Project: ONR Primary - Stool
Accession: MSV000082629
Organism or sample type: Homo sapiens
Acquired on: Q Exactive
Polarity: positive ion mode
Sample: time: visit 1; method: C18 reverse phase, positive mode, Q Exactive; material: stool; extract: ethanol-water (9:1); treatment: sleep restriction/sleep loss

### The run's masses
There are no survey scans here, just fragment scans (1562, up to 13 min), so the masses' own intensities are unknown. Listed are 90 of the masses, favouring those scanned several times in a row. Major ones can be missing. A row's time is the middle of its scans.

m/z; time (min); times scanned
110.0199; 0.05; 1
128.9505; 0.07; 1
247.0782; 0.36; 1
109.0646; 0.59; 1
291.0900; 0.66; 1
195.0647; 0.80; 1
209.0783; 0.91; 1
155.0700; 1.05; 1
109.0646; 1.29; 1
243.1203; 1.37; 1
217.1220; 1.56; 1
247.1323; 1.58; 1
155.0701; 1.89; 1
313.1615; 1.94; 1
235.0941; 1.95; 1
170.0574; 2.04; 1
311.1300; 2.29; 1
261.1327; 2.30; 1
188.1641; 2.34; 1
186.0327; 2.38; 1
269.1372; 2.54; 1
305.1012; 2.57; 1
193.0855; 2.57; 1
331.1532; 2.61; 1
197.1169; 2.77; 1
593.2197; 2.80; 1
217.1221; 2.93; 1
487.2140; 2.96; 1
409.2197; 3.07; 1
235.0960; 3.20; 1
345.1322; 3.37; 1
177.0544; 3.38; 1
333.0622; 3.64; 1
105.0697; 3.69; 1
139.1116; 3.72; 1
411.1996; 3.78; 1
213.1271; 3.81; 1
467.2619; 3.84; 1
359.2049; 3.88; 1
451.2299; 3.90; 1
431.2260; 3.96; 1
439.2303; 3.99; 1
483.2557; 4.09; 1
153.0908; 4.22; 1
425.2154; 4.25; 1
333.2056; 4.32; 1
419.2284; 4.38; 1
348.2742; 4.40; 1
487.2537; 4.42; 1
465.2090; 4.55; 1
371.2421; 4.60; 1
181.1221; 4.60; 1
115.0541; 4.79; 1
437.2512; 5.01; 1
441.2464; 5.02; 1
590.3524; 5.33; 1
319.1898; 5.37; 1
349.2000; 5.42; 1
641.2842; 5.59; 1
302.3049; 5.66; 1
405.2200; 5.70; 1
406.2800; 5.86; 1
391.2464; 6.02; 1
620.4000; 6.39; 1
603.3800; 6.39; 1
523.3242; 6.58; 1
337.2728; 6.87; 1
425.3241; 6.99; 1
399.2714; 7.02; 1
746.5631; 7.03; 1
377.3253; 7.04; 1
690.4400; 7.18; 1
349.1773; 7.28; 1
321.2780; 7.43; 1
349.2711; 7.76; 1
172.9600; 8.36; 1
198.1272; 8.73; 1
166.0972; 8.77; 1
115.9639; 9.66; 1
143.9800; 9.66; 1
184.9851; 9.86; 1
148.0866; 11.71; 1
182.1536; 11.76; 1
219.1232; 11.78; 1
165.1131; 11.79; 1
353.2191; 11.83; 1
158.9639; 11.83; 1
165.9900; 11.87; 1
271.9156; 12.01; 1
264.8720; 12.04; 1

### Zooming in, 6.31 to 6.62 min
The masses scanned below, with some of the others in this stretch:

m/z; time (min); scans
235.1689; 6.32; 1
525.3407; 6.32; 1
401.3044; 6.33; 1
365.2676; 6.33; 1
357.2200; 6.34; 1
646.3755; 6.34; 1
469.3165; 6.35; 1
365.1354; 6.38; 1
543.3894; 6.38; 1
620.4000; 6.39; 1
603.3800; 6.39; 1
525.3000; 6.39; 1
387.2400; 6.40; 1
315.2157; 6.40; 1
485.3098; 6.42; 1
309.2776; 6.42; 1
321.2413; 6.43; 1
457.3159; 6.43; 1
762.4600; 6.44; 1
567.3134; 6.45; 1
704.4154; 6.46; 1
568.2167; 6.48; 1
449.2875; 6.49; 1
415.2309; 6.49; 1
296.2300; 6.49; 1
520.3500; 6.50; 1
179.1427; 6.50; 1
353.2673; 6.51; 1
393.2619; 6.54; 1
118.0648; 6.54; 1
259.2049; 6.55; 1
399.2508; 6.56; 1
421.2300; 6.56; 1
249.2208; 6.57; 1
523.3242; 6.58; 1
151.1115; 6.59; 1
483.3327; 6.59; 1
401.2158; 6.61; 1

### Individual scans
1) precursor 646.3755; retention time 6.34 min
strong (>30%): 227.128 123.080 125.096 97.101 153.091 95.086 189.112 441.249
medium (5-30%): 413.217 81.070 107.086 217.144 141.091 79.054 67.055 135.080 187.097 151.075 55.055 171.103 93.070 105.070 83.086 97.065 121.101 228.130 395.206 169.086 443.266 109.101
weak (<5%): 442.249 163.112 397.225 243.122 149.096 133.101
Ion C32H56NO12+, likely [M+NH4]+ of C32H52O12; structure open. (p = 0.79).
Annotated peaks:
- 441.249 = C23H37O8+
- 413.217 = C21H33O8+
- 395.206 = C21H31O7+
- 243.122 = C12H19O5+
- 227.128 = C12H19O4+
- 217.144 = C11H21O4+
- 189.112 = C9H17O4+
- 187.097 = C9H15O4+
- 169.086 = C9H13O3+
- 163.112 = C11H15O+
- 153.091 = C9H13O2+
- 151.075 = C9H11O2+
- 149.096 = C10H13O+
- 141.091 = C8H13O2+
- 109.101 = C8H13+
- 107.086 = C8H11+
- 105.070 = C8H9+
- 97.101 = C7H13+
- 97.065 = C6H9O+
- 95.086 = C7H11+
- 93.070 = C7H9+
- 83.086 = C6H11+
- 81.070 = C6H9+
- 79.054 = C6H7+
- 67.055 = C5H7+
- 55.055 = C4H7+

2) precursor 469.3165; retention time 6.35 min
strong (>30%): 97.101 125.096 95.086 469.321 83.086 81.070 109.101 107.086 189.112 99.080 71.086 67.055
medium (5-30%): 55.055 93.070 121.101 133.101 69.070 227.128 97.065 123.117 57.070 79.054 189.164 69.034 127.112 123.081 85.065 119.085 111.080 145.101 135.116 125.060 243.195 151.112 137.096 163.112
Level 4: C26H44O7 | [M+H]+.
Annotated peaks:
- 469.321 = C26H45O7+ (precursor)
- 243.195 = C14H27O3+
- 227.128 = C12H19O4+
- 189.164 = C14H21+
- 189.112 = C9H17O4+
- 163.112 = C11H15O+
- 151.112 = C10H15O+
- 145.101 = C11H13+
- 137.096 = C9H13O+
- 135.116 = C10H15+
- 133.101 = C10H13+
- 127.112 = C8H15O+
- 125.060 = C7H9O2+
- 123.117 = C9H15+
- 119.085 = C9H11+
- 111.080 = C7H11O+
- 109.101 = C8H13+
- 107.086 = C8H11+
- 99.080 = C6H11O+
- 97.101 = C7H13+
- 97.065 = C6H9O+
- 95.086 = C7H11+
- 93.070 = C7H9+
- 85.065 = C5H9O+
- 83.086 = C6H11+
- 81.070 = C6H9+
- 79.054 = C6H7+
- 71.086 = C5H11+
- 69.070 = C5H9+
- 69.034 = C4H5O+
- 67.055 = C5H7+
- 57.070 = C4H9+
- 55.055 = C4H7+

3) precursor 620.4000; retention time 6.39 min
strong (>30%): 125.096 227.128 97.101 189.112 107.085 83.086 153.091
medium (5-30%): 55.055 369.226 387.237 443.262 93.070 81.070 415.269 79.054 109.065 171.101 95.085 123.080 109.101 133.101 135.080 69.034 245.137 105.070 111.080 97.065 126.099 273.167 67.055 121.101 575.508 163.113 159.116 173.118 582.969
Ion C31H58NO11+, likely [M+NH4]+ of C31H54O11; structure open. (p = 0.95).
Annotated peaks:
- 415.269 = C22H39O7+
- 387.237 = C20H35O7+
- 227.128 = C12H19O4+
- 189.112 = C9H17O4+
- 173.118 = C9H17O3+
- 171.101 = C9H15O3+
- 159.116 = C12H15+
- 153.091 = C9H13O2+
- 133.101 = C10H13+
- 111.080 = C7H11O+
- 109.101 = C8H13+
- 109.065 = C7H9O+
- 107.085 = C8H11+
- 105.070 = C8H9+
- 97.101 = C7H13+
- 97.065 = C6H9O+
- 95.085 = C7H11+
- 93.070 = C7H9+
- 83.086 = C6H11+
- 81.070 = C6H9+
- 79.054 = C6H7+
- 69.034 = C4H5O+
- 67.055 = C5H7+
- 55.055 = C4H7+

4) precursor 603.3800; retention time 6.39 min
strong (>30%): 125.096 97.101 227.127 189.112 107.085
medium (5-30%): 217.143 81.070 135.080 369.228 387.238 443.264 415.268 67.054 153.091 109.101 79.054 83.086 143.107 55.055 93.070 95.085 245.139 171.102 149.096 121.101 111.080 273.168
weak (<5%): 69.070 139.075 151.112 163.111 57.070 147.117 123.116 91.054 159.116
Fragments with one fitting formula: 171.102 C9H15O3+, 153.091 C9H13O2+, 149.096 C10H13O+, 143.107 C8H15O2+, 111.080 C7H11O+, 109.101 C8H13+, 107.085 C8H11+, 97.101 C7H13+, 95.085 C7H11+, 93.070 C7H9+, 83.086 C6H11+, 81.070 C6H9+, 79.054 C6H7+, 67.054 C5H7+, 55.055 C4H7+.

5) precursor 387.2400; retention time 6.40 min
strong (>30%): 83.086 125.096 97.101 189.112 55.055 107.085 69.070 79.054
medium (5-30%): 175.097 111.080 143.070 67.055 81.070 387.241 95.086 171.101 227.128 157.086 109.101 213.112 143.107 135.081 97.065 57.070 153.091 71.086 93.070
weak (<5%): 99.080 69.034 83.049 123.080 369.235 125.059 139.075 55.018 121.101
Fragments with one fitting formula: 171.101 C9H15O3+, 157.086 C8H13O3+, 153.091 C9H13O2+, 143.107 C8H15O2+, 143.070 C7H11O3+, 111.080 C7H11O+, 109.101 C8H13+, 107.085 C8H11+, 97.101 C7H13+, 97.065 C6H9O+, 95.086 C7H11+, 93.070 C7H9+, 83.086 C6H11+, 81.070 C6H9+, 79.054 C6H7+, 71.086 C5H11+, 69.070 C5H9+, 67.055 C5H7+, 57.070 C4H9+, 55.055 C4H7+. Formula candidates: C19H36N2O4P+, score 0.10.

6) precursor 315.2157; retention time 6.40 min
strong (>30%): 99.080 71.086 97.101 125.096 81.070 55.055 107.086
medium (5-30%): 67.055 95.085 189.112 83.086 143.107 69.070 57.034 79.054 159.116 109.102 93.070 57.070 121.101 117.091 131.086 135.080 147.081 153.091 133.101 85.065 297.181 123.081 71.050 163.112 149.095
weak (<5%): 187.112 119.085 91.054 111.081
Ion formula probably C17H31O5+. (p = 0.81).
Annotated peaks:
- 189.112 = C9H17O4+
- 163.112 = C11H15O+
- 159.116 = C12H15+
- 153.091 = C9H13O2+
- 149.095 = C10H13O+
- 147.081 = C10H11O+
- 143.107 = C8H15O2+
- 133.101 = C10H13+
- 131.086 = C10H11+
- 119.085 = C9H11+
- 117.091 = C6H13O2+
- 111.081 = C7H11O+
- 109.102 = C8H13+
- 107.086 = C8H11+
- 99.080 = C6H11O+
- 97.101 = C7H13+
- 95.085 = C7H11+
- 93.070 = C7H9+
- 91.054 = C7H7+
- 85.065 = C5H9O+
- 83.086 = C6H11+
- 81.070 = C6H9+
- 79.054 = C6H7+
- 71.086 = C5H11+
- 71.050 = C4H7O+
- 69.070 = C5H9+
- 67.055 = C5H7+
- 57.070 = C4H9+
- 57.034 = C3H5O+
- 55.055 = C4H7+

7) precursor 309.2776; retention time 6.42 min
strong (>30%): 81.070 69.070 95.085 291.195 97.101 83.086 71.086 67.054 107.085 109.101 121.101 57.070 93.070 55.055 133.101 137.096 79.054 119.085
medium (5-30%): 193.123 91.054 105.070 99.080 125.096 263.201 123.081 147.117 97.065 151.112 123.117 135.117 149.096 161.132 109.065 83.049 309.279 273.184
Composition C20H37O2+; not identified further. (p = 1.00). Likely class: Fatty Acyls.
Annotated peaks:
- 309.279 = C20H37O2+ (precursor)
- 161.132 = C12H17+
- 151.112 = C10H15O+
- 149.096 = C10H13O+
- 147.117 = C11H15+
- 137.096 = C9H13O+
- 135.117 = C10H15+
- 133.101 = C10H13+
- 123.117 = C9H15+
- 119.085 = C9H11+
- 109.101 = C8H13+
- 109.065 = C7H9O+
- 107.085 = C8H11+
- 105.070 = C8H9+
- 99.080 = C6H11O+
- 97.101 = C7H13+
- 97.065 = C6H9O+
- 95.085 = C7H11+
- 93.070 = C7H9+
- 91.054 = C7H7+
- 83.086 = C6H11+
- 83.049 = C5H7O+
- 81.070 = C6H9+
- 79.054 = C6H7+
- 71.086 = C5H11+
- 69.070 = C5H9+
- 67.054 = C5H7+
- 57.070 = C4H9+
- 55.055 = C4H7+

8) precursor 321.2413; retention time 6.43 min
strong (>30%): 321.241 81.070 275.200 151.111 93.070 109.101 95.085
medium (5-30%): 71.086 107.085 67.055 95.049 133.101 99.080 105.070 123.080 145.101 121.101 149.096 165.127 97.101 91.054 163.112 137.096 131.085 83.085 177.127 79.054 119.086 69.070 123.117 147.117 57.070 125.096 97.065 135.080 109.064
Ion C20H33O3+, likely [M+H]+ of C20H32O3; structure open. (p = 0.88).
Annotated peaks:
- 321.241 = C20H33O3+ (precursor)
- 275.200 = C18H27O2+
- 177.127 = C12H17O+
- 165.127 = C11H17O+
- 163.112 = C11H15O+
- 151.111 = C10H15O+
- 149.096 = C10H13O+
- 147.117 = C11H15+
- 145.101 = C11H13+
- 137.096 = C9H13O+
- 133.101 = C10H13+
- 131.085 = C10H11+
- 123.117 = C9H15+
- 119.086 = C9H11+
- 109.101 = C8H13+
- 109.064 = C7H9O+
- 107.085 = C8H11+
- 105.070 = C8H9+
- 99.080 = C6H11O+
- 97.101 = C7H13+
- 97.065 = C6H9O+
- 95.085 = C7H11+
- 95.049 = C6H7O+
- 93.070 = C7H9+
- 91.054 = C7H7+
- 83.085 = C6H11+
- 81.070 = C6H9+
- 79.054 = C6H7+
- 71.086 = C5H11+
- 69.070 = C5H9+
- 67.055 = C5H7+
- 57.070 = C4H9+

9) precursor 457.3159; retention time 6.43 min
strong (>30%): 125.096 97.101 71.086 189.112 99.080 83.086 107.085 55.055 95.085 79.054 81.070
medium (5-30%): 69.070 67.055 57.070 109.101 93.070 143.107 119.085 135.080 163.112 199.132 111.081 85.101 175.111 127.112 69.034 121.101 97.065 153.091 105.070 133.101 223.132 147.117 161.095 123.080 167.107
Formula C25H44O7 ([M+H]+), rings plus double bonds: 4. No structure assigned.
Annotated peaks:
- 223.132 = C13H19O3+
- 199.132 = C11H19O3+
- 189.112 = C9H17O4+
- 175.111 = C12H15O+
- 167.107 = C10H15O2+
- 163.112 = C11H15O+
- 161.095 = C11H13O+
- 153.091 = C9H13O2+
- 147.117 = C11H15+
- 143.107 = C8H15O2+
- 133.101 = C10H13+
- 127.112 = C8H15O+
- 119.085 = C9H11+
- 111.081 = C7H11O+
- 109.101 = C8H13+
- 107.085 = C8H11+
- 105.070 = C8H9+
- 99.080 = C6H11O+
- 97.101 = C7H13+
- 97.065 = C6H9O+
- 95.085 = C7H11+
- 93.070 = C7H9+
- 85.101 = C6H13+
- 83.086 = C6H11+
- 81.070 = C6H9+
- 79.054 = C6H7+
- 71.086 = C5H11+
- 69.070 = C5H9+
- 69.034 = C4H5O+
- 67.055 = C5H7+
- 57.070 = C4H9+
- 55.055 = C4H7+

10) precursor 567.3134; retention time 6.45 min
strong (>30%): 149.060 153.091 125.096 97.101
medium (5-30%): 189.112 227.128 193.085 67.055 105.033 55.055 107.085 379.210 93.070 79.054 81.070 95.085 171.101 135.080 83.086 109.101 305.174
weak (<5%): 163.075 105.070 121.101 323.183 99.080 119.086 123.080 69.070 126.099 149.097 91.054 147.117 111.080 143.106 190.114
Ion formula probably C28H48NaO10+.
Annotated peaks:
- 305.174 = C18H25O4+
- 227.128 = C12H19O4+
- 193.085 = C11H13O3+
- 189.112 = C9H17O4+
- 171.101 = C9H15O3+
- 153.091 = C9H13O2+
- 149.060 = C9H9O2+
- 109.101 = C8H13+
- 107.085 = C8H11+
- 105.033 = C7H5O+
- 97.101 = C7H13+
- 95.085 = C7H11+
- 93.070 = C7H9+
- 83.086 = C6H11+
- 81.070 = C6H9+
- 79.054 = C6H7+
- 67.055 = C5H7+
- 55.055 = C4H7+

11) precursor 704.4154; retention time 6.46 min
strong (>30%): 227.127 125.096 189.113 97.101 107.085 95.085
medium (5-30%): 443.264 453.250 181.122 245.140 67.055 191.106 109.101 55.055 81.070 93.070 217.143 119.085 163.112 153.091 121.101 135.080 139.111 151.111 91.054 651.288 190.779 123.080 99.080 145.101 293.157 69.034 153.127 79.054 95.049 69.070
Fragments with one fitting formula: 163.112 C11H15O+, 153.127 C10H17O+, 151.111 C10H15O+, 145.101 C11H13+, 119.085 C9H11+, 109.101 C8H13+, 107.085 C8H11+, 99.080 C6H11O+, 97.101 C7H13+, 95.085 C7H11+, 95.049 C6H7O+, 93.070 C7H9+, 91.054 C7H7+, 81.070 C6H9+, 79.054 C6H7+, 69.070 C5H9+, 67.055 C5H7+, 55.055 C4H7+. Formula candidates: C42H58NO8+, score 0.40.

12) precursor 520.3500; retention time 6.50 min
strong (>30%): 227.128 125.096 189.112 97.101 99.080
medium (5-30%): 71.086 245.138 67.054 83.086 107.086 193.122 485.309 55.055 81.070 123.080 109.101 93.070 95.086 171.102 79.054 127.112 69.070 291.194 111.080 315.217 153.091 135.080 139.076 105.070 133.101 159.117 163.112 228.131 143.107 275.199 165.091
Fragments with one fitting formula: 165.091 C10H13O2+, 163.112 C11H15O+, 159.117 C12H15+, 139.076 C8H11O2+, 133.101 C10H13+, 127.112 C8H15O+, 111.080 C7H11O+, 109.101 C8H13+, 107.086 C8H11+, 105.070 C8H9+, 99.080 C6H11O+, 97.101 C7H13+, 95.086 C7H11+, 93.070 C7H9+, 83.086 C6H11+, 81.070 C6H9+, 79.054 C6H7+, 71.086 C5H11+, 69.070 C5H9+, 67.054 C5H7+, 55.055 C4H7+.

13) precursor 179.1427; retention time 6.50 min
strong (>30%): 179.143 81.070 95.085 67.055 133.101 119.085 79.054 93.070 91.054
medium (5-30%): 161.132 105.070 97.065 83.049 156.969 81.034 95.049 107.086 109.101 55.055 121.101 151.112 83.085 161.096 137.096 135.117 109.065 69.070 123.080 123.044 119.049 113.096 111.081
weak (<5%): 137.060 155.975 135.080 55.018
Composition C12H19O+; not identified further. (p = 1.00).
Annotated peaks:
- 179.143 = C12H19O+ (precursor)
- 161.132 = C12H17+
- 151.112 = C10H15O+
- 137.096 = C9H13O+
- 135.117 = C10H15+
- 133.101 = C10H13+
- 119.085 = C9H11+
- 113.096 = C7H13O+
- 111.081 = C7H11O+
- 109.101 = C8H13+
- 109.065 = C7H9O+
- 107.086 = C8H11+
- 105.070 = C8H9+
- 97.065 = C6H9O+
- 95.085 = C7H11+
- 95.049 = C6H7O+
- 93.070 = C7H9+
- 91.054 = C7H7+
- 83.085 = C6H11+
- 83.049 = C5H7O+
- 81.070 = C6H9+
- 81.034 = C5H5O+
- 79.054 = C6H7+
- 69.070 = C5H9+
- 67.055 = C5H7+
- 55.055 = C4H7+
- 55.018 = C3H3O+

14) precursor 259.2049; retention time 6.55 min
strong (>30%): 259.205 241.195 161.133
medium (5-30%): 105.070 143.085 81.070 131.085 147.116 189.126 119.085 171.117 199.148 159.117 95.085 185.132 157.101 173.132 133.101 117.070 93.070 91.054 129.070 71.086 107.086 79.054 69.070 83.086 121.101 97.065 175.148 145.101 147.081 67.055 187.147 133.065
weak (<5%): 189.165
Composition C18H27O+; not identified further. (p = 1.00). Likely class: Fatty Acyls.
Annotated peaks:
- 259.205 = C18H27O+ (precursor)
- 241.195 = C18H25+
- 199.148 = C15H19+
- 189.165 = C14H21+
- 189.126 = C13H17O+
- 187.147 = C14H19+
- 185.132 = C14H17+
- 175.148 = C13H19+
- 173.132 = C13H17+
- 171.117 = C13H15+
- 161.133 = C12H17+
- 159.117 = C12H15+
- 157.101 = C12H13+
- 147.116 = C11H15+
- 147.081 = C10H11O+
- 145.101 = C11H13+
- 143.085 = C11H11+
- 133.101 = C10H13+
- 133.065 = C9H9O+
- 131.085 = C10H11+
- 129.070 = C10H9+
- 119.085 = C9H11+
- 117.070 = C9H9+
- 107.086 = C8H11+
- 105.070 = C8H9+
- 97.065 = C6H9O+
- 95.085 = C7H11+
- 93.070 = C7H9+
- 91.054 = C7H7+
- 83.086 = C6H11+
- 81.070 = C6H9+
- 79.054 = C6H7+
- 71.086 = C5H11+
- 69.070 = C5H9+
- 67.055 = C5H7+

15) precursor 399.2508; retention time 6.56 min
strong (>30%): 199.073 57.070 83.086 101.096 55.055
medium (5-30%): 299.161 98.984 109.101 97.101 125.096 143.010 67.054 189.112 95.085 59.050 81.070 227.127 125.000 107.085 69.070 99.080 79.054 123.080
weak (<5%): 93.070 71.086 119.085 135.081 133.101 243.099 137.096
Best structure, with high confidence: Tri(butoxyethyl)phosphate, CCCCOCCOP(=O)(OCCOCCCC)OCCOCCCC (C18H39O7P, [M+H]+). (p = 0.93). Likely class: Organic phosphoric acids and derivatives.
Annotated peaks:
- 299.161 = C12H28O6P+ from *OP(=O)(OCCOCCCC)OCCOCCCC
- 199.073 = C6H16O5P+
- 189.112 = C9H17O4+
- 143.010 = C2H8O5P+
- 125.000 = C2H6O4P+
- 109.101 = C8H13+
- 107.085 = C8H11+
- 101.096 = C6H13O+ from *CCOCCCC
- 99.080 = C6H11O+
- 98.984 = H4O4P+
- 97.101 = C7H13+
- 95.085 = C7H11+
- 93.070 = C7H9+
- 83.086 = C6H11+
- 81.070 = C6H9+
- 79.054 = C6H7+
- 71.086 = C5H11+
- 69.070 = C5H9+
- 67.054 = C5H7+
- 59.050 = C3H7O+
- 57.070 = C4H9+ from *CCCC
- 55.055 = C4H7+
Structure candidates for C18H39O7P [M+H]+, most likely first:
- Tri(butoxyethyl)phosphate, CCCCOCCOP(=O)(OCCOCCCC)OCCOCCCC 0.93
- none of these 0.07

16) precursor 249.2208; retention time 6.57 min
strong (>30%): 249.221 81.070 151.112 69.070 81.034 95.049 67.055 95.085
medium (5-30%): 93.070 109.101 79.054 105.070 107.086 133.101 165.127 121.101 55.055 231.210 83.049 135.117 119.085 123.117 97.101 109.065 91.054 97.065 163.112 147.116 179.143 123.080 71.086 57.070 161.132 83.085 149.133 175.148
Composition C17H29O+; not identified further. (p = 1.00).
Annotated peaks:
- 249.221 = C17H29O+ (precursor)
- 231.210 = C17H27+
- 179.143 = C12H19O+
- 175.148 = C13H19+
- 165.127 = C11H17O+
- 163.112 = C11H15O+
- 161.132 = C12H17+
- 151.112 = C10H15O+
- 149.133 = C11H17+
- 147.116 = C11H15+
- 135.117 = C10H15+
- 133.101 = C10H13+
- 123.117 = C9H15+
- 119.085 = C9H11+
- 109.101 = C8H13+
- 109.065 = C7H9O+
- 107.086 = C8H11+
- 105.070 = C8H9+
- 97.101 = C7H13+
- 97.065 = C6H9O+
- 95.085 = C7H11+
- 95.049 = C6H7O+
- 93.070 = C7H9+
- 91.054 = C7H7+
- 83.085 = C6H11+
- 83.049 = C5H7O+
- 81.070 = C6H9+
- 81.034 = C5H5O+
- 79.054 = C6H7+
- 71.086 = C5H11+
- 69.070 = C5H9+
- 67.055 = C5H7+
- 57.070 = C4H9+
- 55.055 = C4H7+

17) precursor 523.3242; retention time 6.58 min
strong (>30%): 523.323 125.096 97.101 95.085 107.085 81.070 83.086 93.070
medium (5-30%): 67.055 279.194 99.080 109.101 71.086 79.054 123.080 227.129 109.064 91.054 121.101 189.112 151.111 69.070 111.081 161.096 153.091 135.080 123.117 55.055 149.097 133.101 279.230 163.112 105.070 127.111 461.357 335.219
C29H47O8+ fits the precursor's mass; [M+H]+ of C29H46O8. Structure not assigned.
Annotated peaks:
- 523.323 = C29H47O8+ (precursor)
- 189.112 = C9H17O4+
- 163.112 = C11H15O+
- 161.096 = C11H13O+
- 153.091 = C9H13O2+
- 151.111 = C10H15O+
- 149.097 = C10H13O+
- 133.101 = C10H13+
- 127.111 = C8H15O+
- 123.117 = C9H15+
- 111.081 = C7H11O+
- 109.101 = C8H13+
- 109.064 = C7H9O+
- 107.085 = C8H11+
- 105.070 = C8H9+
- 99.080 = C6H11O+
- 97.101 = C7H13+
- 95.085 = C7H11+
- 93.070 = C7H9+
- 91.054 = C7H7+
- 83.086 = C6H11+
- 81.070 = C6H9+
- 79.054 = C6H7+
- 71.086 = C5H11+
- 69.070 = C5H9+
- 67.055 = C5H7+
- 55.055 = C4H7+

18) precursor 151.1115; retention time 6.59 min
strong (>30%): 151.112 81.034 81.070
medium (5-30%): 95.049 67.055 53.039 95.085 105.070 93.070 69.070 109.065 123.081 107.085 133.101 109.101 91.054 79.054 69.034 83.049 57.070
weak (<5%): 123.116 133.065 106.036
Composition C10H15O+; not identified further. May be an in-source fragment. (p = 1.00).
Annotated peaks:
- 151.112 = C10H15O+ (precursor)
- 133.101 = C10H13+
- 123.116 = C9H15+
- 109.101 = C8H13+
- 109.065 = C7H9O+
- 107.085 = C8H11+
- 105.070 = C8H9+
- 95.085 = C7H11+
- 95.049 = C6H7O+
- 93.070 = C7H9+
- 91.054 = C7H7+
- 83.049 = C5H7O+
- 81.070 = C6H9+
- 81.034 = C5H5O+
- 79.054 = C6H7+
- 69.070 = C5H9+
- 69.034 = C4H5O+
- 67.055 = C5H7+
- 57.070 = C4H9+
- 53.039 = C4H5+

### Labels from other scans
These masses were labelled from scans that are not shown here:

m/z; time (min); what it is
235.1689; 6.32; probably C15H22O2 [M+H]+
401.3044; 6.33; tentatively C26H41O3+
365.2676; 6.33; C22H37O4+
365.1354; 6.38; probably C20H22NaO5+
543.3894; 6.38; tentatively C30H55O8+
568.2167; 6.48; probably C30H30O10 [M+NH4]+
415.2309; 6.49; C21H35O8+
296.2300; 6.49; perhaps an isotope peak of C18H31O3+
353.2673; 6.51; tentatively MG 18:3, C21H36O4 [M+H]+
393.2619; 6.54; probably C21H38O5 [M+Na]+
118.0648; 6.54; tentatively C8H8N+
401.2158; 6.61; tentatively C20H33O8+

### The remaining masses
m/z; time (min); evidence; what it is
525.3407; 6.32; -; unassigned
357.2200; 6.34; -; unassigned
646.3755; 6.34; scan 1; probably C32H52O12 [M+NH4]+
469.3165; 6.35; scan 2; probably C26H44O7 [M+H]+
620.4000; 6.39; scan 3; probably C31H54O11 [M+NH4]+
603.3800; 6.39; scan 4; unassigned
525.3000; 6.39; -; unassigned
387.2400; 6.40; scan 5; unassigned
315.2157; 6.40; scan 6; tentatively C17H31O5+
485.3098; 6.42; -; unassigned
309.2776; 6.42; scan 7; C20H37O2+
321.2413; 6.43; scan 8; probably C20H32O3 [M+H]+
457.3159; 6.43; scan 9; probably C25H44O7 [M+H]+
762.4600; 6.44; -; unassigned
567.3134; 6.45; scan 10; tentatively C28H48NaO10+
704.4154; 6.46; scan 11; unassigned
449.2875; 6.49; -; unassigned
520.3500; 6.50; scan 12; unassigned
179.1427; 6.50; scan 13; C12H19O+
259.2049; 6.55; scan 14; C18H27O+
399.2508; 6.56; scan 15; Tri(butoxyethyl)phosphate, C18H39O7P [M+H]+, usually a lab contaminant
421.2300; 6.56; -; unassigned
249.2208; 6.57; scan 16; C17H29O+
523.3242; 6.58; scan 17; probably C29H46O8 [M+H]+
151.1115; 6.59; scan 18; C10H15O+
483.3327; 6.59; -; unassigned